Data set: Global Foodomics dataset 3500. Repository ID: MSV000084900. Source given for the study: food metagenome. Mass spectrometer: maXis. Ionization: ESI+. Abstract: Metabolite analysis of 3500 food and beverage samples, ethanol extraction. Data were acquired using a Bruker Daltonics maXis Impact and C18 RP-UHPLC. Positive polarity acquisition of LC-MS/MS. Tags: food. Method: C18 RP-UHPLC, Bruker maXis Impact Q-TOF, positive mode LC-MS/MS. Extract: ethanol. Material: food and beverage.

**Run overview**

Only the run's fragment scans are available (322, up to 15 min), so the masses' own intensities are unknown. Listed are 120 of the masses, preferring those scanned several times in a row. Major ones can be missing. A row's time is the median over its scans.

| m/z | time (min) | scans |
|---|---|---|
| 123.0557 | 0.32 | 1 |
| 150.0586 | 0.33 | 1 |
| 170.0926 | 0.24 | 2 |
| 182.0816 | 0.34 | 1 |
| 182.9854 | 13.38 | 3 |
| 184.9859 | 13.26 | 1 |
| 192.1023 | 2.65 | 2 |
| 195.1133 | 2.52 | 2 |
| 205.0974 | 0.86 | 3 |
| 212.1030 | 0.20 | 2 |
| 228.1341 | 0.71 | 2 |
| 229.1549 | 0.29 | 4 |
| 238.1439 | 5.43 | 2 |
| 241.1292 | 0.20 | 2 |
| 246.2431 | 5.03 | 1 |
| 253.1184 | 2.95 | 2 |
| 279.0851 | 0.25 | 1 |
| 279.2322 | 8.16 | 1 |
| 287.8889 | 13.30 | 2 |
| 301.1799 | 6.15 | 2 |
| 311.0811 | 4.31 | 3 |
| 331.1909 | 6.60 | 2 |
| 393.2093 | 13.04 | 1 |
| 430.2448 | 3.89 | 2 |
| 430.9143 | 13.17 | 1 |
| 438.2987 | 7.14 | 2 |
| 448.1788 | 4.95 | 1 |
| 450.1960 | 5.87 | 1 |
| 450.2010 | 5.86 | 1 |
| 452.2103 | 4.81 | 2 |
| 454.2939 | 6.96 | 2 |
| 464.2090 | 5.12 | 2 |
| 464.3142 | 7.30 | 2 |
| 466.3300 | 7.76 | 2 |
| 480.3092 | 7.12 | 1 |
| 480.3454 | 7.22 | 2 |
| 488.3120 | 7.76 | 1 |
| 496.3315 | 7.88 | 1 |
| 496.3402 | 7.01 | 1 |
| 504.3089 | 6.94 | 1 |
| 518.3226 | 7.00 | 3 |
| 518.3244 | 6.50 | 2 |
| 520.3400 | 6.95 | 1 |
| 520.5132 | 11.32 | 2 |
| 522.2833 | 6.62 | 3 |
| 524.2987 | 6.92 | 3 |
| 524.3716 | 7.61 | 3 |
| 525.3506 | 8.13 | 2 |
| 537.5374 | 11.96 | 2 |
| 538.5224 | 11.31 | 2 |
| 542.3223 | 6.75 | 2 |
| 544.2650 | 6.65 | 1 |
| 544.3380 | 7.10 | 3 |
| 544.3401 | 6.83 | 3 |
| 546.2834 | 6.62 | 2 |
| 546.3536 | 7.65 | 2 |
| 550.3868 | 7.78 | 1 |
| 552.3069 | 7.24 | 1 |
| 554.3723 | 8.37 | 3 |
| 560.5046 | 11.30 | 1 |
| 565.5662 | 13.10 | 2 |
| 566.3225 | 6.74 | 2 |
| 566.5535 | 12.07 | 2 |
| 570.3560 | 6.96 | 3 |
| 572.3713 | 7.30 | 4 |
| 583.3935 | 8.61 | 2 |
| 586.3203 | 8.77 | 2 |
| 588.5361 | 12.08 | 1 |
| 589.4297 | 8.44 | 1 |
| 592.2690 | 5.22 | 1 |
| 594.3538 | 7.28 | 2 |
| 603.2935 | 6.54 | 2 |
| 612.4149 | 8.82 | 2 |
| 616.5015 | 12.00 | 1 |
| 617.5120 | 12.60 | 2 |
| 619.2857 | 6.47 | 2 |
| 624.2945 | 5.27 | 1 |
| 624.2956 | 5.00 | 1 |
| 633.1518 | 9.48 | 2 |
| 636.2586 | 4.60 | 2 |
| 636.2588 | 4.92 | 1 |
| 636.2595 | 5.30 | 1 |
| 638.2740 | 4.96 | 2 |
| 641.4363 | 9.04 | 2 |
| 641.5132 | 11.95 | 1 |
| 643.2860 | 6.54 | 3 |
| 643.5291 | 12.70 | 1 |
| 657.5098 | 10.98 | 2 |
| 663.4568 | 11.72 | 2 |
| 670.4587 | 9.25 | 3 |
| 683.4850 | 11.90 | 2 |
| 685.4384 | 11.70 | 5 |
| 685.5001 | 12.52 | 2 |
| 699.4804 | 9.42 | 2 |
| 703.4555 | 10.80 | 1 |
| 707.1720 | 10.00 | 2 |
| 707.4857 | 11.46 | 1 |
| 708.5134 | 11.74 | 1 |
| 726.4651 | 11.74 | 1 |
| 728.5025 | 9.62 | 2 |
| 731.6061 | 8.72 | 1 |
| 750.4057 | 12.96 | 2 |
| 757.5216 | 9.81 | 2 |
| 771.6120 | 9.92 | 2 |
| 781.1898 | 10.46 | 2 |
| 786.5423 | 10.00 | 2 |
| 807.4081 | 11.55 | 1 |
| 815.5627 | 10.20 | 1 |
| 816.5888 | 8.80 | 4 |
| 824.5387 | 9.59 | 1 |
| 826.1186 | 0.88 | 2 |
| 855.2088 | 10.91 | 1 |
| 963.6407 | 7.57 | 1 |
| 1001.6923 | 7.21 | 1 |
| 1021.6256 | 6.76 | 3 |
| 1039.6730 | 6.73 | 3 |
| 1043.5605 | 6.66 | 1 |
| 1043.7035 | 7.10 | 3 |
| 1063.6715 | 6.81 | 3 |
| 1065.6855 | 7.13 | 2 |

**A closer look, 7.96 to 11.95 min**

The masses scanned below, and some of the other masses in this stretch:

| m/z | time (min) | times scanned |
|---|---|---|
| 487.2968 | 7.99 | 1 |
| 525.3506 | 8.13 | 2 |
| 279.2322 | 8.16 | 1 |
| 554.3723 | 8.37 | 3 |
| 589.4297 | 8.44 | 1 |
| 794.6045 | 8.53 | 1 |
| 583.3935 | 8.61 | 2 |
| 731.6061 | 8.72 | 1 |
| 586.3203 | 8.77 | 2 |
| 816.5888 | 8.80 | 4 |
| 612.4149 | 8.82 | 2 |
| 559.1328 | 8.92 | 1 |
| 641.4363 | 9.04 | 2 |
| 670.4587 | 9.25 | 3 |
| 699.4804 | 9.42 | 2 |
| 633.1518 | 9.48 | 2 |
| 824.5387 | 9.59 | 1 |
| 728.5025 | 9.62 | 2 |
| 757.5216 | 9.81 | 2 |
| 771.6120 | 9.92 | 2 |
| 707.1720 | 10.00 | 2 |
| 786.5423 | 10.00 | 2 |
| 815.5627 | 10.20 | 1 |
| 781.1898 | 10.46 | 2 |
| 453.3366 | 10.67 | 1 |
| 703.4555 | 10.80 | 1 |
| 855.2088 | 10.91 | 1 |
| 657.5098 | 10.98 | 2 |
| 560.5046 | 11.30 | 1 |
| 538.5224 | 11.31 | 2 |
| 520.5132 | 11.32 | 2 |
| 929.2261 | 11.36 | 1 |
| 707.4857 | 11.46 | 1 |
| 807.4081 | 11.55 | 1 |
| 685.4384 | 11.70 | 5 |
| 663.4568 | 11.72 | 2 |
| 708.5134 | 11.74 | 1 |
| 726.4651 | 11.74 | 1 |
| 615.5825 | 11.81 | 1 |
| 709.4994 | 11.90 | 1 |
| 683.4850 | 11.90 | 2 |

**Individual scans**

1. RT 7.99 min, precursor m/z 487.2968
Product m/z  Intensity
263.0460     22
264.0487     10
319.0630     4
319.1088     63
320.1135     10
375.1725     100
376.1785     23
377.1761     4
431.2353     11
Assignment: Best ion formula, uncertain: C29H44O4P+. A better scan would help confirm this.

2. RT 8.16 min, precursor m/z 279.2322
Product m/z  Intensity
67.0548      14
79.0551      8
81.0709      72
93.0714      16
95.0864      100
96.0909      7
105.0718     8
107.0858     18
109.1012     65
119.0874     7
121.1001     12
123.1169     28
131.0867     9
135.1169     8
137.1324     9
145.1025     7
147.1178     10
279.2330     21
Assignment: Likely the lipid FA 18:3 (C18H30O2, [M+H]+).
Assigned peaks: 67.0548 C5H7+ | 79.0551 C6H7+ | 81.0709 C6H9+ | 95.0864 C7H11+ | 107.0858 C8H11+ | 109.1012 C8H13+ | 123.1169 C9H15+ | 131.0867 C10H11+ | 135.1169 C10H15+ | 137.1324 C10H17+ | 145.1025 C11H13+ | 147.1178 C11H15+ | 279.2330 C18H31O2+ precursor

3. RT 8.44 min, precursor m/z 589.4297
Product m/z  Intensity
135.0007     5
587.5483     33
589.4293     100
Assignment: Composition C30H62NaO9+; not identified further. Another ion of the same compound would help confirm this.

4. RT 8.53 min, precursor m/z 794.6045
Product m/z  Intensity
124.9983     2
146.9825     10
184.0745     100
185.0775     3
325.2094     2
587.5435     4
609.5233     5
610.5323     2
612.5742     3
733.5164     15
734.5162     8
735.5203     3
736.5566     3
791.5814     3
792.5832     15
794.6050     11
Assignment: Best ion formula, uncertain: C46H85NO7P+. Likely class: Glycerophospholipids.
Assigned peaks: 184.0745 C5H15NO4P+ | 587.5435 C39H71O3+ | 609.5233 C34H74O6P+ | 794.6050 C46H85NO7P+ precursor

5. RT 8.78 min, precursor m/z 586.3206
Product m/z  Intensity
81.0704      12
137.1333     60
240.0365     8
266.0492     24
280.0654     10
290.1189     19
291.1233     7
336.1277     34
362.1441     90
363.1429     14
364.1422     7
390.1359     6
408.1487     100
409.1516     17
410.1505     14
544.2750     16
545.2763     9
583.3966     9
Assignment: Best ion formula, uncertain: C27H49NNaO11+. Another ion of the same compound would help confirm this.
Assigned peaks: 81.0704 C6H9+ | 137.1333 C10H17+ | 240.0365 C6H10NO9+ | 266.0492 C6H13NNaO9+ | 280.0654 C7H15NNaO9+ | 290.1189 C19H16NO2+ | 336.1277 C11H23NNaO9+ | 362.1441 C13H25NNaO9+ | 408.1487 C14H27NNaO11+ | 544.2750 C24H43NNaO11+

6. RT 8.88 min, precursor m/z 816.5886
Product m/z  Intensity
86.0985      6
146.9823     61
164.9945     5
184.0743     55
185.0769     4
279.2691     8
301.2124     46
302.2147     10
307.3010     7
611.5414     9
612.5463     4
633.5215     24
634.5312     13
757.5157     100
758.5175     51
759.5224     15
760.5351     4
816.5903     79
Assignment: Best ion formula, uncertain: C46H84NNaO7P+.
Assigned peaks: 146.9823 C2H5NaO4P+ | 279.2691 C19H35O+ | 307.3010 C21H39O+ | 634.5312 C37H74NNaO3P+ | 757.5157 C43H75NaO7P+ | 816.5903 C46H84NNaO7P+ precursor

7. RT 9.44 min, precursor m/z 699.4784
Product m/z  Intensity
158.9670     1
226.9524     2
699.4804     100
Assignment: Best ion formula, uncertain: C39H70O8P+. What was isolated is the M+2 isotope of that ion.

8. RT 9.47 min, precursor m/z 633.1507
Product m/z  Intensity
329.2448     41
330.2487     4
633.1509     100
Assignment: Likely siloxane background ion. A better scan would help confirm this.

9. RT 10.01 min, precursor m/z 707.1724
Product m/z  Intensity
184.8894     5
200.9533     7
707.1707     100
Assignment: Likely siloxane background ion. A better scan would help confirm this.

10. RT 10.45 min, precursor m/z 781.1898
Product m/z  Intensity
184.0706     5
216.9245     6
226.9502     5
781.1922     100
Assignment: Likely siloxane background ion. A better scan would help confirm this.

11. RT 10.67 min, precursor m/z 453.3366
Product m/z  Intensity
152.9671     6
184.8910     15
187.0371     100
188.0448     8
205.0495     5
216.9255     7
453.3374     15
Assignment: Best ion formula, uncertain: C28H46NaO3+.
Assigned peaks: 187.0371 C9H8NaO3+ | 453.3374 C28H46NaO3+ precursor
Ranked candidates for C28H46O3 [M+Na]+: Cc1c(O)cc2c(c1C=O)OC(C)(CCCC(C)CCCC(C)CCCC(C)C)CC2, p=0.11 | Cc1cc(O)c(C=O)c2c1OC(C)(CCCC(C)CCCC(C)CCCC(C)C)CC2, p=0.10 | CC(=O)c1c(O)ccc2c1OC(C)(CCCC(C)CCCC(C)CCCC(C)C)CC2, p=0.06 | CC(=O)c1cc2c(cc1O)OC(C)(CCCC(C)CCCC(C)CCCC(C)C)CC2, p=0.04 | other, p=0.69

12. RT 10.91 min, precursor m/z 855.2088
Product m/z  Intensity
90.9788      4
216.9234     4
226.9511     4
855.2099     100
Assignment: Likely siloxane background ion. A better scan would help confirm this.

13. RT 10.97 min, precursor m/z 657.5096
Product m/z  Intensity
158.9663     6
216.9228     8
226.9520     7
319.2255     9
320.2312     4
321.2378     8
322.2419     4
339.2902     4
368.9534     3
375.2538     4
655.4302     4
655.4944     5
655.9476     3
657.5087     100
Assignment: Composition C39H70NaO6+; not identified further. A better scan would help confirm this.

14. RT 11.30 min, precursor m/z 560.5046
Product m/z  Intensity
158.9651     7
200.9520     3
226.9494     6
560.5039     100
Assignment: Best ion formula, uncertain: C36H66NO3+. A better scan would help confirm this.

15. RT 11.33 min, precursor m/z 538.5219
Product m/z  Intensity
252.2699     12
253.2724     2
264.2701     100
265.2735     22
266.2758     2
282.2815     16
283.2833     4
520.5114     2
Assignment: The fragments point to ceramide: Cer 18:1;O2/16:0, C34H67NO3, [M+H]+. Double-bond positions are not determined.
Assigned peaks: 252.2699 C17H34N+ | 264.2701 C18H34N+ | 282.2815 C18H36NO+

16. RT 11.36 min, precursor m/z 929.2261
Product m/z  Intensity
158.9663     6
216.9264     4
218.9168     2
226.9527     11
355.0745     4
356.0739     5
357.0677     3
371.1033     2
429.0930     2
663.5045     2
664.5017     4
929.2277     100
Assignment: Likely siloxane background ion. A better scan would help confirm this.

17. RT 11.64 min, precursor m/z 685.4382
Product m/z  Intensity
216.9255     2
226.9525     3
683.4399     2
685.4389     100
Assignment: Composition C42H63NaO4P+; not identified further. Another ion of the same compound would help confirm this.

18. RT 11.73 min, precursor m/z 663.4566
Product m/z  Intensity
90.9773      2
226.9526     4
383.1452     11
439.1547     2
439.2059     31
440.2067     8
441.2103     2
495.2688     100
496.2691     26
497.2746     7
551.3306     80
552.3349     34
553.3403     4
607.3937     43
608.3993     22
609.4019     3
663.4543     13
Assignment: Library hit: Tris(2,4-di-tert-butylphenyl)phosphate; C42H63O4P; [M+H]+; CC(C)(C)c1ccc(OP(=O)(Oc2ccc(C(C)(C)C)cc2C(C)(C)C)Oc2ccc(C(C)(C)C)cc2C(C)(C)C)c(C(C)(C)C)c1. A positional isomer or stereoisomer could give the same spectrum.
Assigned peaks: 439.2059 C26H32O4P+ | 495.2688 C30H40O4P+ | 551.3306 C34H48O4P+ | 607.3937 C38H56O4P+ | 663.4543 C42H64O4P+ precursor

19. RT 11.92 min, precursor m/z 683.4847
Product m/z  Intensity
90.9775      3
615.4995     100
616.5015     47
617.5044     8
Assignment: Tentative formulas, best first: C39H72O5PS+ 0.13. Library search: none.

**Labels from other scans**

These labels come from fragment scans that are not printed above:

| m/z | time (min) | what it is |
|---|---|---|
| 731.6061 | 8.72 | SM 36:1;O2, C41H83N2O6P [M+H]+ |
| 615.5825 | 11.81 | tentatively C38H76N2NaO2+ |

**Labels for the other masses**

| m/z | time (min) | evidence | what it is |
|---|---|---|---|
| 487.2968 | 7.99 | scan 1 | tentatively C29H44O4P+ |
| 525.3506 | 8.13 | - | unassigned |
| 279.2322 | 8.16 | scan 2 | likely FA 18:3, C18H30O2 [M+H]+ |
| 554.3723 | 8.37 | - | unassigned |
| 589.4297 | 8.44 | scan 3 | probably C30H62NaO9+ |
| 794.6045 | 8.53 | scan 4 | tentatively C46H85NO7P+ |
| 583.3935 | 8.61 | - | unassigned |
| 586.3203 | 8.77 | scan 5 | tentatively C27H49NNaO11+ |
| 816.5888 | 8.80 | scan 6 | tentatively C46H84NNaO7P+ |
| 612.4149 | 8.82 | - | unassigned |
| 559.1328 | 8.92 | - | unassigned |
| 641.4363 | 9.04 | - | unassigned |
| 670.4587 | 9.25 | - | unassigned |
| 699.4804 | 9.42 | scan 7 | perhaps an isotope peak of C39H70O8P+ |
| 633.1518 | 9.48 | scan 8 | probably a siloxane background ion |
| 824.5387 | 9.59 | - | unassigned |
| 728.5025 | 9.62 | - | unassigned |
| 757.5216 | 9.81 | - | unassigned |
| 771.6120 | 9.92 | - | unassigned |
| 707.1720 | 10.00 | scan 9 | probably a siloxane background ion |
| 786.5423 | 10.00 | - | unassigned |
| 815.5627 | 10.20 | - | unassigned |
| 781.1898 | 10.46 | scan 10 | probably a siloxane background ion |
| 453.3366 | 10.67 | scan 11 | tentatively C28H46NaO3+ |
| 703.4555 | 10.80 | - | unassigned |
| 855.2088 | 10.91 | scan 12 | probably a siloxane background ion |
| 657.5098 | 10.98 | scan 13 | probably C39H70NaO6+ |
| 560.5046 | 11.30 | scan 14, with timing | tentatively C36H66NO3+, though it may just be [M+Na]+ of the molecule that gives 538.5224 (Cer 18:1;O2/16:0) |
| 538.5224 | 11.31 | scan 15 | Cer 18:1;O2/16:0, C34H67NO3 [M+H]+ |
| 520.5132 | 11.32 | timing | probably [M+H-H2O]+ of the molecule that gives 538.5224 (Cer 18:1;O2/16:0) |
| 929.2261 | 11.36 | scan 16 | probably a siloxane background ion |
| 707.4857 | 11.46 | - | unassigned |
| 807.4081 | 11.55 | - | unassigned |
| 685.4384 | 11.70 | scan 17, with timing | probably [M+Na]+ of the molecule that gives 663.4568 (putatively Tris(2,4-di-tert-butylphenyl)phosphate), usually a lab contaminant |
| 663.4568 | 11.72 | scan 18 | putatively Tris(2,4-di-tert-butylphenyl)phosphate, C42H63O4P [M+H]+, usually a lab contaminant |
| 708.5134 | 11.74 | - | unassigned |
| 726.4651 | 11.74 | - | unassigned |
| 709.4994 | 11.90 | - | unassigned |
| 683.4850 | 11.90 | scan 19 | unassigned |

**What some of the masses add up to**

- At 11.31 min, 2 masses probably come from one molecule, Cer 18:1;O2/16:0 (C34H67NO3): 538.5224 [M+H]+ and 520.5132 [M+H-H2O]+.
- At 11.72 min, 2 masses probably come from one molecule, putatively Tris(2,4-di-tert-butylphenyl)phosphate (C42H63O4P), usually a lab contaminant: 663.4568 [M+H]+ and 685.4384 [M+Na]+.